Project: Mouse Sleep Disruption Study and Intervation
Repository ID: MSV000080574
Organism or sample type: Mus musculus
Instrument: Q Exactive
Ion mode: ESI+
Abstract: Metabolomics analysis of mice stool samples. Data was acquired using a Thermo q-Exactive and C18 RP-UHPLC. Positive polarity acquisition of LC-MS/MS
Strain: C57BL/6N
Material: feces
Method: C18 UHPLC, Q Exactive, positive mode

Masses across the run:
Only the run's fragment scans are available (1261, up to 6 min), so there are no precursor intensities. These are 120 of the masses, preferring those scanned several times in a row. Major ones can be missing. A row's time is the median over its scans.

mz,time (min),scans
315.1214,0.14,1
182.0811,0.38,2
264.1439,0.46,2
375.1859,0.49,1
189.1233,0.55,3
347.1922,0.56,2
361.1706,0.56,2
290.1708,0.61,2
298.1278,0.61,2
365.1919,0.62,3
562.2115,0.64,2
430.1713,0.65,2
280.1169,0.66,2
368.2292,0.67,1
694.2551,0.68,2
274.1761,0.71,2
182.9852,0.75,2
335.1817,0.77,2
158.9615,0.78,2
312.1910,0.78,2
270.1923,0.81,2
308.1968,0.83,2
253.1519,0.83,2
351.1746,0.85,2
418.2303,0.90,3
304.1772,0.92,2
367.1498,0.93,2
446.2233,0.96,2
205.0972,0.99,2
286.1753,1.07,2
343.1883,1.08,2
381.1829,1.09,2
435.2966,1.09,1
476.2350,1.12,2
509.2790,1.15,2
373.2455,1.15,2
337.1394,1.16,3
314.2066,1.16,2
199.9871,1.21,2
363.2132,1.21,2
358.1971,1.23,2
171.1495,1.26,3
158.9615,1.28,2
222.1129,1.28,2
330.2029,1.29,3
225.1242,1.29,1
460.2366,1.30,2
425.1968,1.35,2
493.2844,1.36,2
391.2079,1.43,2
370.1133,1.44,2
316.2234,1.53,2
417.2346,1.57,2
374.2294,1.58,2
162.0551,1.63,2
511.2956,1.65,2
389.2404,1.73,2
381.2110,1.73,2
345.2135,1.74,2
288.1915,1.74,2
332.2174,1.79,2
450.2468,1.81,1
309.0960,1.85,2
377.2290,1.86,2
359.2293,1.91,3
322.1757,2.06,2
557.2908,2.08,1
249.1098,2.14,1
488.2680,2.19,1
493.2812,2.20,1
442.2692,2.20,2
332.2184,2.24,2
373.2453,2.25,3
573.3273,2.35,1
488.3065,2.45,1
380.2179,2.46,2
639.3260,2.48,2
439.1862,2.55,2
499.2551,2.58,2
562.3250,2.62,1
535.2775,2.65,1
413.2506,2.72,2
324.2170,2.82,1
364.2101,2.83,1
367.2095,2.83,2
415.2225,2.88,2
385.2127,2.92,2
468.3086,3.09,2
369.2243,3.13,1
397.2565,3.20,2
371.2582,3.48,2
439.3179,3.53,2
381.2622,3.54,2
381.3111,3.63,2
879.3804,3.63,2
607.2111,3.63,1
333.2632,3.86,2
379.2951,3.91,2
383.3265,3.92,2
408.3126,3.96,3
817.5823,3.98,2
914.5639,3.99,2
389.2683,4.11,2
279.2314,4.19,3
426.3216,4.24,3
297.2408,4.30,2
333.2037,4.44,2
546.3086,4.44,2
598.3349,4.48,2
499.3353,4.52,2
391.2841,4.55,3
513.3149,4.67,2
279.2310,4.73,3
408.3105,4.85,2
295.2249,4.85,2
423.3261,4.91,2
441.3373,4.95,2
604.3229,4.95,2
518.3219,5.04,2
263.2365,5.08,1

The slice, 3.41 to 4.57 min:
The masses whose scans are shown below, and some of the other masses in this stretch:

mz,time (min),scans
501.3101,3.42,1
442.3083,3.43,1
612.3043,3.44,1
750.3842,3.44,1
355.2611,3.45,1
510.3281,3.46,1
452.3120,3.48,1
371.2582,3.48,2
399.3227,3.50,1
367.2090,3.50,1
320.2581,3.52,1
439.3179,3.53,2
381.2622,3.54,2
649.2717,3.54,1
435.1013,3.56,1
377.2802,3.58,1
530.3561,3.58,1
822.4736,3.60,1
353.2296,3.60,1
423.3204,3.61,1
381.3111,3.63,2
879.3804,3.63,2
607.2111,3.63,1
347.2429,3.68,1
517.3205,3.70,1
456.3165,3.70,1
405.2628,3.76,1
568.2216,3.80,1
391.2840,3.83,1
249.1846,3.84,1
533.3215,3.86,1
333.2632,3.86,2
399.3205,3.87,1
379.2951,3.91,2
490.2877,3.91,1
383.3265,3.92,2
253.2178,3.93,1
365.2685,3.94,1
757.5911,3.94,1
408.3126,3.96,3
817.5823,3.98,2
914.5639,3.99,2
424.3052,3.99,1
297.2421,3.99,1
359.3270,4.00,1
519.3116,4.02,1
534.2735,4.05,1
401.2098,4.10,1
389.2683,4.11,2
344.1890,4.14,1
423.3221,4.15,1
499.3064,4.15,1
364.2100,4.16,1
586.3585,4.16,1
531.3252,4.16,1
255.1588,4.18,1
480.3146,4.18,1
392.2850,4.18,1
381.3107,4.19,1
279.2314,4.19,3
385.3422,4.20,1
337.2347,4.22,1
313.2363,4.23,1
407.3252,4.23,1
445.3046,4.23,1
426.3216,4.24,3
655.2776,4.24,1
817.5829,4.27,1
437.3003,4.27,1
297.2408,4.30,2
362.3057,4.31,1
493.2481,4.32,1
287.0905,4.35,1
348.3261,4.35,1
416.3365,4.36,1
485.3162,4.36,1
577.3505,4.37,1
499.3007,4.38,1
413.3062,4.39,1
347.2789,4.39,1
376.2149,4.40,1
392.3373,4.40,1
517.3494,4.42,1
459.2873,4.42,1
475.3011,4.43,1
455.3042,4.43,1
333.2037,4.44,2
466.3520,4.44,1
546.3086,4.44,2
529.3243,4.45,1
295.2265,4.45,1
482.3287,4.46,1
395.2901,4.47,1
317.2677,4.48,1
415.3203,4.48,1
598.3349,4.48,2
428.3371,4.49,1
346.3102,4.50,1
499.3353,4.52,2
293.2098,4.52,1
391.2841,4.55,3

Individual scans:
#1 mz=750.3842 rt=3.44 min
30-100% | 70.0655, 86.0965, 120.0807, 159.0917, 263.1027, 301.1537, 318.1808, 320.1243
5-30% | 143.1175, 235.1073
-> Likely formula C38H51N7O9 ([M+H]+, ion C38H52N7O9+).
Assigned peaks: 70.0655 C4H8N+; 86.0965 C5H12N+; 143.1175 C7H15N2O+; 159.0917 C10H11N2+; 235.1073 C12H15N2O3+; 301.1537 C17H21N2O3+; 318.1808 C17H24N3O3+

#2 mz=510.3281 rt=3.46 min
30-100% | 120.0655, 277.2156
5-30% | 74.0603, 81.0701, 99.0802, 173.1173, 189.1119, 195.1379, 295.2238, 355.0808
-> Ion formula C24H48NO10+; adduct and structure open.
Assigned peaks: 81.0701 C6H9+; 99.0802 C6H11O+; 173.1173 C9H17O3+; 189.1119 C9H17O4+; 195.1379 C12H19O2+; 277.2156 C18H29O2+

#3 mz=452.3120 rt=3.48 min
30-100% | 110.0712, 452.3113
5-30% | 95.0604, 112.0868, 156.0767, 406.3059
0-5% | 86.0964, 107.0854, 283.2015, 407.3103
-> Likely formula C24H41N3O5 ([M+H]+, ion C24H42N3O5+). Class: Carboxylic acids and derivatives.
Chance of each structure for C24H41N3O5 [M+H]+: O=C(O)CCCCCCCCCCCCCCCCC(=O)NC(Cc1cnc[nH]1)C(=O)O (in silico), p=12%; O=C(CCCCCCCC1OC1CCCCCCCCO)NC(Cc1cnc[nH]1)C(=O)O (in silico), p=4%; something else, p=84%
Assigned peaks: 86.0964 C5H12N+; 95.0604 C5H7N2+; 107.0854 C8H11+; 110.0712 C5H8N3+; 112.0868 C5H10N3+; 156.0767 C6H10N3O2+; 283.2015 C15H27N2O3+; 406.3059 C23H40N3O3+ (CH2O2 lost); 452.3113 C24H42N3O5+ (precursor)

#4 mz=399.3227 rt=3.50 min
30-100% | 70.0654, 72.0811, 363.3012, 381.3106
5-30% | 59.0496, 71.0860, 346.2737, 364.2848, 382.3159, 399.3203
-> Likely formula C22H42N2O4 ([M+H]+, ion C22H43N2O4+).
Assigned peaks: 59.0496 C3H7O+; 70.0654 C4H8N+; 71.0860 C5H11+; 72.0811 C4H10N+; 346.2737 C22H36NO2+ (2 H2O + NH3 lost); 363.3012 C22H39N2O2+ (2 H2O lost); 364.2848 C22H38NO3+ (H2O + NH3 lost); 381.3106 C22H41N2O3+ (H2O lost); 399.3203 C22H43N2O4+ (precursor)

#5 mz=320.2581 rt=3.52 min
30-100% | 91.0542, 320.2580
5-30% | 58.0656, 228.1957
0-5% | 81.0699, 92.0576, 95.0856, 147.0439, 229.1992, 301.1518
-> Likely formula C20H34NO2 ([M]+, ion C20H34NO2+).
Chance of each structure for C20H34NO2 [M]+: C[N+](C)(CCCCCCCCCCC(=O)O)Cc1ccccc1 (in silico), p=21%; something else, p=79%
Assigned peaks: 58.0656 C3H8N+; 81.0699 C6H9+; 91.0542 C7H7+; 95.0856 C7H11+; 147.0439 C9H7O2+; 228.1957 C13H26NO2+ (C7H8 lost); 320.2580 C20H34NO2+ (precursor)

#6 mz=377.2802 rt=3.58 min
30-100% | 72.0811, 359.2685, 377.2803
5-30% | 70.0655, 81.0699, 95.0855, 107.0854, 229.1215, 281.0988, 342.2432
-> Best ion formula, uncertain: C22H37N2O3+.
Assigned peaks: 70.0655 C4H8N+; 72.0811 C4H10N+; 81.0699 C6H9+; 95.0855 C7H11+; 107.0854 C8H11+; 342.2432 C22H32NO2+ (H2O + NH3 lost); 359.2685 C22H35N2O2+ (H2O lost); 377.2803 C22H37N2O3+ (precursor)

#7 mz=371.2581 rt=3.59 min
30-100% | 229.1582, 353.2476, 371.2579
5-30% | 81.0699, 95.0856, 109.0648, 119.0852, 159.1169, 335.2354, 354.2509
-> Formula only (level 4): ion C24H35O3+; adduct uncertain.
Assigned peaks: 81.0699 C6H9+; 95.0856 C7H11+; 109.0648 C7H9O+; 119.0852 C9H11+; 159.1169 C12H15+; 229.1582 C16H21O+; 335.2354 C24H31O+ (2 H2O lost); 353.2476 C24H33O2+ (H2O lost); 371.2579 C24H35O3+ (precursor)

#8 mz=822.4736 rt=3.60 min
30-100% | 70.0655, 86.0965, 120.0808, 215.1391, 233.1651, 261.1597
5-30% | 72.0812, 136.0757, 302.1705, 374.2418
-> Ion formula C43H64N7O9+; adduct and structure open.
Assigned peaks: 70.0655 C4H8N+; 72.0812 C4H10N+; 86.0965 C5H12N+; 136.0757 C8H10NO+; 215.1391 C10H19N2O3+; 233.1651 C14H21N2O+; 261.1597 C15H21N2O2+

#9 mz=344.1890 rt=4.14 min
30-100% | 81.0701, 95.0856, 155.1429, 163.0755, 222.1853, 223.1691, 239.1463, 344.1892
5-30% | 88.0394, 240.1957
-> Likely formula C17H29NO4S ([M+H]+, ion C17H30NO4S+). Class: Carboxylic acids and derivatives.
Assigned peaks: 81.0701 C6H9+; 88.0394 C3H6NO2+; 95.0856 C7H11+; 155.1429 C10H19O+; 163.0755 C10H11O2+; 222.1853 C14H24NO+; 223.1691 C14H23O2+; 239.1463 C14H23OS+; 240.1957 C14H26NO2+; 344.1892 C17H30NO4S+ (precursor)

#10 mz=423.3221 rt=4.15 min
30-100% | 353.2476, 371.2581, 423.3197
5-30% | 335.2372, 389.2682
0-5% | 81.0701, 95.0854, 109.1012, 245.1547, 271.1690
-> Best ion formula, uncertain: C24H43N2O4+. This scan alone may not settle the call. Some main peaks are unassigned, so the spectrum may be mixed.

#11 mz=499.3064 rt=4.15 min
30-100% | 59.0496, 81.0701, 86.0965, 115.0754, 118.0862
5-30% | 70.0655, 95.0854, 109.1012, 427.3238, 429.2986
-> Ranked ion formulas (unconfirmed): C31H39N4O2+ 0.18. Low-mass fragments fit 118.0862 C5H12NO2+, 109.1012 C8H13+, 95.0854 C7H11+, 86.0965 C5H12N+, 81.0701 C6H9+, 70.0655 C4H8N+, 59.0496 C3H7O+. Possible markers: 86.0965 (leucine or isoleucine immonium), 70.0655 (proline immonium).

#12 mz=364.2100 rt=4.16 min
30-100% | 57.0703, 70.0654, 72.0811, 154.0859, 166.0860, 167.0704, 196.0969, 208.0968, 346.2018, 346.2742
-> Likely formula C20H29NO5 ([M+H]+, ion C20H30NO5+).
Assigned peaks: 57.0703 C4H9+; 70.0654 C4H8N+; 72.0811 C4H10N+; 154.0859 C8H12NO2+; 166.0860 C9H12NO2+; 167.0704 C9H11O3+; 196.0969 C10H14NO3+; 208.0968 C11H14NO3+; 346.2018 C20H28NO4+ (H2O lost)

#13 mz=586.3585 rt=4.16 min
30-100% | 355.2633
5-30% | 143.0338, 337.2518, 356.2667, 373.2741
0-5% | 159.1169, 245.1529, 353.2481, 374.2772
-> Likely formula C30H48O10 ([M+NH4]+, ion C30H52NO10+). Some main peaks are unassigned, so the spectrum may be mixed.

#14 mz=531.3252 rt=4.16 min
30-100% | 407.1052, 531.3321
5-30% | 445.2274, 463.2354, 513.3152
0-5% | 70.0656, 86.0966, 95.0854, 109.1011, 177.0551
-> Precursor loses H2O to 513.3152. Low-mass fragments fit 109.1011 C8H13+, 95.0854 C7H11+, 86.0966 C5H12N+, 70.0656 C4H8N+.

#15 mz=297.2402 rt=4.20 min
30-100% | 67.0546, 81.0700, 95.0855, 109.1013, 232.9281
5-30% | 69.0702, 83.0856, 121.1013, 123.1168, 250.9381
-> Best ion formula, uncertain: C18H33O3+. This scan alone may not settle the call.
Assigned peaks: 67.0546 C5H7+; 69.0702 C5H9+; 81.0700 C6H9+; 83.0856 C6H11+; 95.0855 C7H11+; 109.1013 C8H13+; 121.1013 C9H13+; 123.1168 C9H15+

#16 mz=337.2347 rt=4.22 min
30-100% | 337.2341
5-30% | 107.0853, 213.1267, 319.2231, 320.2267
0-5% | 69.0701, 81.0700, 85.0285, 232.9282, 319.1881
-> Precursor loses H2O to 319.2231. Low-mass fragments fit 107.0853 C8H11+, 85.0285 C4H5O2+, 81.0700 C6H9+, 69.0701 C5H9+.

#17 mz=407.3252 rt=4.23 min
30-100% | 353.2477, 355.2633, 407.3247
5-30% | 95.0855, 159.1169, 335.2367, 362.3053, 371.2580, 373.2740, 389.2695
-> Precursor loses CH3NO to 362.3053. Low-mass fragments fit 159.1169 C12H15+, 95.0855 C7H11+.

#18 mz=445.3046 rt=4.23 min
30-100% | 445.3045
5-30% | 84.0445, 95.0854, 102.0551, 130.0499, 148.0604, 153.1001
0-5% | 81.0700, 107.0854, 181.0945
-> Likely formula C24H42N2O4 ([M+Na]+, ion C24H42N2NaO4+). Another ion of the same compound would help confirm this.
Assigned peaks: 81.0700 C6H9+; 84.0445 C4H6NO+; 95.0854 C7H11+; 102.0551 C4H8NO2+; 107.0854 C8H11+; 130.0499 C5H8NO3+; 148.0604 C5H10NO4+; 153.1001 C6H14N2NaO+; 181.0945 C7H14N2NaO2+; 445.3045 C24H42N2NaO4+ (precursor)

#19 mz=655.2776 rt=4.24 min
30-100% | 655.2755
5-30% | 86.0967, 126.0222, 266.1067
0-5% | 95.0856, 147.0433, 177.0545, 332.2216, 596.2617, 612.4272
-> Best ion formula, uncertain: C36H39N4O8+. This scan alone may not settle the call.
Assigned peaks: 86.0967 C5H12N+; 95.0856 C7H11+; 147.0433 C9H7O2+; 177.0545 C10H9O3+; 332.2216 C20H30NO3+; 655.2755 C36H39N4O8+ (precursor)

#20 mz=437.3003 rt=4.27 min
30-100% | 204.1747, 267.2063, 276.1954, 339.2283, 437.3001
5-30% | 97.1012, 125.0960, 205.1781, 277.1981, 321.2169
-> Best ion formula, uncertain: C24H41N2O5+.
Assigned peaks: 97.1012 C7H13+; 125.0960 C8H13O+; 204.1747 C14H22N+; 267.2063 C15H27N2O2+; 276.1954 C17H26NO2+; 321.2169 C18H29N2O3+; 339.2283 C18H31N2O4+ (C6H10O lost); 437.3001 C24H41N2O5+ (precursor)

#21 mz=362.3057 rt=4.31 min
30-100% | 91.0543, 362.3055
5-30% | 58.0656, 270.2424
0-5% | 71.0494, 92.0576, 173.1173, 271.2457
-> [M]+ of C23H40NO2; probably C[N+](C)(CCCCCCCCCCCCCC(=O)O)Cc1ccccc1 or a near isomer.
Assigned peaks: 58.0656 C3H8N+; 71.0494 C4H7O+; 91.0543 C7H7+; 270.2424 C16H32NO2+ (C7H8 lost); 362.3055 C23H40NO2+ (precursor)

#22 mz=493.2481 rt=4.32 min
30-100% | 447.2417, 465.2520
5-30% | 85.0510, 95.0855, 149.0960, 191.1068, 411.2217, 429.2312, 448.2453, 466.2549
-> Ranked ion formulas (unconfirmed): C24H37N4O5S+ 0.24. Precursor loses CO to 465.2520, CH2O2 to 447.2417, CH2O2 + H2O to 429.2312. Low-mass fragments fit 95.0855 C7H11+.

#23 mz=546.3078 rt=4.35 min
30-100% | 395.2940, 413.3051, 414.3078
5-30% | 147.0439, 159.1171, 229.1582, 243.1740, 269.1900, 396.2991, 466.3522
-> Best ion formula, uncertain: C27H48NO8S+.

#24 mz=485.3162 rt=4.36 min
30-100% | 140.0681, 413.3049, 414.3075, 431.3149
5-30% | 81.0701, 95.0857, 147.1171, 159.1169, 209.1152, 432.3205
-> Low-mass fragments fit 159.1169 C12H15+, 147.1171 C11H15+, 95.0857 C7H11+, 81.0701 C6H9+.

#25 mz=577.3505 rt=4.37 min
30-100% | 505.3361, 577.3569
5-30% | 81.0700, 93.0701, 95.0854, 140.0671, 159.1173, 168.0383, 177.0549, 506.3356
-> Low-mass fragments fit 159.1173 C12H15+, 95.0854 C7H11+, 93.0701 C7H9+, 81.0700 C6H9+.

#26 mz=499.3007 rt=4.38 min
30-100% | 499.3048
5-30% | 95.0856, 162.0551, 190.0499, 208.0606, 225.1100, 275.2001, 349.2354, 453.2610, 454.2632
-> Precursor loses C2H6O to 453.2610. Low-mass fragments fit 95.0856 C7H11+.

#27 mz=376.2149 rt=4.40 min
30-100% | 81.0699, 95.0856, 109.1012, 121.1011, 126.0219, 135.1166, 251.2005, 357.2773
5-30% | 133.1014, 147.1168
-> Low-mass fragments fit 147.1168 C11H15+, 135.1166 C10H15+, 133.1014 C10H13+, 121.1011 C9H13+, 109.1012 C8H13+, 95.0856 C7H11+, 81.0699 C6H9+.

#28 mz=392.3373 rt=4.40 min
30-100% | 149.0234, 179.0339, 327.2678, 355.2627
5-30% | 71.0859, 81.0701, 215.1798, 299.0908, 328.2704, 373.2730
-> Low-mass fragments fit 81.0701 C6H9+, 71.0859 C5H11+.

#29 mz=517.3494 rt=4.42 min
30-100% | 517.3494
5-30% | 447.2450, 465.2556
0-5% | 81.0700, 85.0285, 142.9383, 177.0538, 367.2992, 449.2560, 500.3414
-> Low-mass fragments fit 85.0285 C4H5O2+, 81.0700 C6H9+.

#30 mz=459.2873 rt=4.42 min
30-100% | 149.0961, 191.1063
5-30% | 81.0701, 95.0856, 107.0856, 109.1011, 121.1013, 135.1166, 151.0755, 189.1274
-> Ranked ion formulas (unconfirmed): C24H44O6P+ 0.53; C31H39O3+ 0.21. Top candidate: [M+H]+ of C24H43O6P. Assuming C24H44O6P+: fragments: 191.1063 C12H15O2+, 189.1274 C13H17O+, 151.0755 C9H11O2+, 149.0961 C10H13O+, 135.1166 C10H15+, 121.1013 C9H13+, 109.1011 C8H13+, 107.0856 C8H11+, 95.0856 C7H11+, 81.0701 C6H9+.

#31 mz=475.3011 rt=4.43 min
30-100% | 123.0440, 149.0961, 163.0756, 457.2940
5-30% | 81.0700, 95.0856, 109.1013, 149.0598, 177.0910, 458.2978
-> Ranked ion formulas (unconfirmed): C26H44NaO6+ 0.60. Top candidate: [M+Na]+ of C26H44O6. Assuming C26H44NaO6+: assigned ions: 457.2940 C26H42NaO5+, 177.0910 C11H13O2+, 163.0756 C10H11O2+, 149.0961 C10H13O+, 149.0598 C9H9O2+, 123.0440 C7H7O2+, 109.1013 C8H13+, 95.0856 C7H11+, 81.0700 C6H9+.

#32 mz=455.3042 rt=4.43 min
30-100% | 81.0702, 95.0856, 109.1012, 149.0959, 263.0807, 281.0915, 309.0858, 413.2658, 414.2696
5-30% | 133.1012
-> Low-mass fragments fit 133.1012 C10H13+, 109.1012 C8H13+, 95.0856 C7H11+, 81.0702 C6H9+.

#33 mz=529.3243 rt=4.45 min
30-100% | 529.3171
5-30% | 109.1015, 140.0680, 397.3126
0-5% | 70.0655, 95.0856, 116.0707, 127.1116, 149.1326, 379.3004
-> Low-mass fragments fit 149.1326 C11H17+, 116.0707 C5H10NO2+, 109.1015 C8H13+, 95.0856 C7H11+, 70.0655 C4H8N+. Possible markers: 70.0655 (proline immonium).

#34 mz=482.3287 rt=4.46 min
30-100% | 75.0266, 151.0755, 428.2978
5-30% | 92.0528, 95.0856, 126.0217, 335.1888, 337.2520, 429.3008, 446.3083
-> Tentatively CSCCNC(=O)CCC(C)C1CCC2C3C(O)CC4CC(O)CCC4(C)C3CC(O)C12C or a related isomer (C27H47NO4S, [M+H]+).
Chance of each structure for C27H47NO4S [M+H]+: CSCCNC(=O)CCC(C)C1CCC2C3C(O)CC4CC(O)CCC4(C)C3CC(O)C12C, p=40%; CSCCNC(=O)CCC(C)C1CCC2C3C(O)C(O)C4CC(O)CCC4(C)C3CCC12C, p=13%; something else, p=47%
Assigned peaks: 75.0266 C3H7S+; 92.0528 C3H10NS+; 95.0856 C7H11+; 126.0217 C2H8NO3S+; 151.0755 C9H11O2+; 337.2520 C24H33O+; 428.2978 C27H42NOS+ (3 H2O lost); 446.3083 C27H44NO2S+ (2 H2O lost)

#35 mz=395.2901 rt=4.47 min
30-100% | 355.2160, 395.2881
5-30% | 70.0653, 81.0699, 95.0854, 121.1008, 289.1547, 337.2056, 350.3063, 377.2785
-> Best ion formula, uncertain: C22H39N2O4+. This scan alone may not settle the call.

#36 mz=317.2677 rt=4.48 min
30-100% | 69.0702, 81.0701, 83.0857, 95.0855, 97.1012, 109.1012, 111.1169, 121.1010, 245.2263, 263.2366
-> [M+H]+ of C18H36O4; probably 9,10-Dihydroxystearic acid, CCCCCCCCC(O)C(O)CCCCCCCC(=O)O or a near isomer. Class: Fatty Acyls.
Assigned peaks: 69.0702 C5H9+; 81.0701 C6H9+; 83.0857 C6H11+; 95.0855 C7H11+; 97.1012 C7H13+; 109.1012 C8H13+; 111.1169 C8H15+; 121.1010 C9H13+; 245.2263 C18H29+; 263.2366 C18H31O+ (3 H2O lost)

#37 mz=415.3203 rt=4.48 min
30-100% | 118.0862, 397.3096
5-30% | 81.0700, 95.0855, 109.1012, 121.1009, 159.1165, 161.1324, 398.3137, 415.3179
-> Ion formula C27H43O3+; adduct and structure open. Some main peaks are unassigned, so the spectrum may be mixed.

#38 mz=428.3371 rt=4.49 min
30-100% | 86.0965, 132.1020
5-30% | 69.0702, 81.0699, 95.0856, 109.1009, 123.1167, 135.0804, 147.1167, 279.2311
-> Likely formula C24H45NO5 ([M+H]+, ion C24H46NO5+). Class: Carboxylic acids and derivatives.
Assigned peaks: 69.0702 C5H9+; 81.0699 C6H9+; 86.0965 C5H12N+; 95.0856 C7H11+; 109.1009 C8H13+; 123.1167 C9H15+; 132.1020 C6H14NO2+; 135.0804 C9H11O+; 147.1167 C11H15+; 279.2311 C18H31O2+

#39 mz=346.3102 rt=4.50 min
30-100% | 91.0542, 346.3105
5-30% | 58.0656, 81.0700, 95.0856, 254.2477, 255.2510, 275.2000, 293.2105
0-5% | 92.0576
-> Tentatively CC(=O)CCCCCCCCCCCC[N+](C)(C)Cc1ccccc1 or a related isomer (C23H40NO, [M]+). Class: Benzene and substituted derivatives.
Assigned peaks: 58.0656 C3H8N+; 81.0700 C6H9+; 91.0542 C7H7+; 95.0856 C7H11+; 254.2477 C16H32NO+ (C7H8 lost); 346.3105 C23H40NO+ (precursor)

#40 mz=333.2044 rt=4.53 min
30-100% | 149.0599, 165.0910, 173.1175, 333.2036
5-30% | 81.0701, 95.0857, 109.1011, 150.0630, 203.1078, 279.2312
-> Likely formula C18H30O4 ([M+Na]+, ion C18H30NaO4+).
Assigned peaks: 81.0701 C6H9+; 95.0857 C7H11+; 109.1011 C8H13+; 149.0599 C9H9O2+; 165.0910 C10H13O2+; 173.1175 C9H17O3+; 333.2036 C18H30NaO4+ (precursor)

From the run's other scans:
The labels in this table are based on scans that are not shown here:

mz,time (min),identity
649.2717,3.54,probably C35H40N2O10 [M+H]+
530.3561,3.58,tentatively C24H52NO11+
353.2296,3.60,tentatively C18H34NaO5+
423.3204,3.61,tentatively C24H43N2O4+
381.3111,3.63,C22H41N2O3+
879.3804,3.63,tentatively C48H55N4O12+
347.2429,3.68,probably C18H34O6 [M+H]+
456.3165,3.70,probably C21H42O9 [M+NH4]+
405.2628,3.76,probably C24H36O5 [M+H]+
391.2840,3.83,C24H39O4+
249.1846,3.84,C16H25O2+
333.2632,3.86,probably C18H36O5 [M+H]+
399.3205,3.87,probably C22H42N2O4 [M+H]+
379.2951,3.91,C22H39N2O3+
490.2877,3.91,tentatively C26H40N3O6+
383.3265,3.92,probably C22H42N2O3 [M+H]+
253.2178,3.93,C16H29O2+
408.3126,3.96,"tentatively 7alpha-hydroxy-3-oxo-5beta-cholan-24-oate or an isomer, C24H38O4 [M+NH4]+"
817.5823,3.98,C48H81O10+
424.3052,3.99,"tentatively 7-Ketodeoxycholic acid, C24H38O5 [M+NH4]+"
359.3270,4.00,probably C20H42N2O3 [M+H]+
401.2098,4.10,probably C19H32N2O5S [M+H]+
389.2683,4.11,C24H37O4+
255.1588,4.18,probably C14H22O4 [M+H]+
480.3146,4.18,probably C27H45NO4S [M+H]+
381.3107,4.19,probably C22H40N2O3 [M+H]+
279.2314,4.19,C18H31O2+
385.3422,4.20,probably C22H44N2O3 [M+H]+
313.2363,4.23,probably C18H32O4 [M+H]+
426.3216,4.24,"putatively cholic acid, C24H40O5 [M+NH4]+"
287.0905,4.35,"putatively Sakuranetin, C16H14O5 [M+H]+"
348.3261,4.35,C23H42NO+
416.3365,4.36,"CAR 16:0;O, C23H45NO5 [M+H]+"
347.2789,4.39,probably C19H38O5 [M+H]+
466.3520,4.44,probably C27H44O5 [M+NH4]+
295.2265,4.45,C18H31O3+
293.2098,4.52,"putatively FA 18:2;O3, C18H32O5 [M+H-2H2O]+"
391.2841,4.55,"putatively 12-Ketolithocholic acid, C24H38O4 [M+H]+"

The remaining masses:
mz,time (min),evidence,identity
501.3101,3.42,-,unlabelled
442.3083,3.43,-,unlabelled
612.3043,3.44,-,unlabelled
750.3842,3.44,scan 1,probably C38H51N7O9 [M+H]+
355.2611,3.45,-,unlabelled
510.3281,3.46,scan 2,C24H48NO10+
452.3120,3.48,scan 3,probably C24H41N3O5 [M+H]+
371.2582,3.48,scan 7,C24H35O3+
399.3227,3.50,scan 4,probably C22H42N2O4 [M+H]+
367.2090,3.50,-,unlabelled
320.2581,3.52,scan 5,probably C20H34NO2 [M]+
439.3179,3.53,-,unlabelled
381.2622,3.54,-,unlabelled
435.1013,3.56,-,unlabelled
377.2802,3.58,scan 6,tentatively C22H37N2O3+
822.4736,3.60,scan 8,C43H64N7O9+
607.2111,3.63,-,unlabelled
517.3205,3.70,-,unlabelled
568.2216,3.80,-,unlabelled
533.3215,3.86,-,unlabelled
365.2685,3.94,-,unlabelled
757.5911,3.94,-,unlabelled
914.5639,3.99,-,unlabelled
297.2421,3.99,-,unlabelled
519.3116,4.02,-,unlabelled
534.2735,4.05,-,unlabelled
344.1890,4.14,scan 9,probably C17H29NO4S [M+H]+
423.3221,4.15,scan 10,tentatively C24H43N2O4+ (the spectrum may be mixed)
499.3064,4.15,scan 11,unlabelled
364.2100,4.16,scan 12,probably C20H29NO5 [M+H]+
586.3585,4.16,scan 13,probably C30H48O10 [M+NH4]+ (the spectrum may be mixed)
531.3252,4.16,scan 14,unlabelled
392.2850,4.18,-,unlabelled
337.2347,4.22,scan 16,unlabelled
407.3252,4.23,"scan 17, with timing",probably [M+Na]+ of the molecule that gives 385.3422 (C22H44N2O3)
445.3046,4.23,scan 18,probably C24H42N2O4 [M+Na]+
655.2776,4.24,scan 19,tentatively C36H39N4O8+
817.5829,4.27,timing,probably [2M+H]+ of the molecule that gives 426.3216 (putatively cholic acid)
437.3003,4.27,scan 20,tentatively C24H41N2O5+
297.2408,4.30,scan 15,tentatively C18H33O3+
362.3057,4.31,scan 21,"likely C[N+](C)(CCCCCCCCCCCCCC(=O)O)Cc1ccccc1 or an isomer, C23H40NO2 [M]+"
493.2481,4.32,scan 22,unlabelled
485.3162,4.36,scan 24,unlabelled
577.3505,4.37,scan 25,unlabelled
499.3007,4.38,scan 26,unlabelled
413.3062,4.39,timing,probably [M+H-2H2O]+ of the molecule that gives 466.3520 (C27H44O5)
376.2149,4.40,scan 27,unlabelled
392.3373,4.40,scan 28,unlabelled
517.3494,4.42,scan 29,unlabelled
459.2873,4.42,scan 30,unlabelled
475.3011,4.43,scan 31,unlabelled
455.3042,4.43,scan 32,unlabelled
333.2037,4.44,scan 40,probably C18H30O4 [M+Na]+
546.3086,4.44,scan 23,tentatively C27H48NO8S+
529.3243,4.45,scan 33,unlabelled
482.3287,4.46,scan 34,"tentatively CSCCNC(=O)CCC(C)C1CCC2C3C(O)CC4CC(O)CCC4(C)C3CC(O)C12C or an isomer, C27H47NO4S [M+H]+"
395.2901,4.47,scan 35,tentatively C22H39N2O4+
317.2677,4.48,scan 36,"likely 9,10-Dihydroxystearic acid or an isomer, C18H36O4 [M+H]+"
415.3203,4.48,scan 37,probably C27H43O3+ (the spectrum may be mixed)
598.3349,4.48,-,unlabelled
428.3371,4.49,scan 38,probably C24H45NO5 [M+H]+
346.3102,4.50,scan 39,"tentatively CC(=O)CCCCCCCCCCCC[N+](C)(C)Cc1ccccc1 or an isomer, C23H40NO [M]+, usually a lab contaminant"
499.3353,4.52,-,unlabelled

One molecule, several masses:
- At 4.20 min, 2 masses probably come from one molecule, C22H44N2O3: 385.3422 [M+H]+ and 407.3252 [M+Na]+.
- At 4.24 min, 2 masses probably come from one molecule, putatively cholic acid (C24H40O5): 426.3216 [M+NH4]+ and 817.5829 [2M+H]+.
- At 4.44 min, 2 masses probably come from one molecule, C27H44O5: 466.3520 [M+NH4]+ and 413.3062 [M+H-2H2O]+.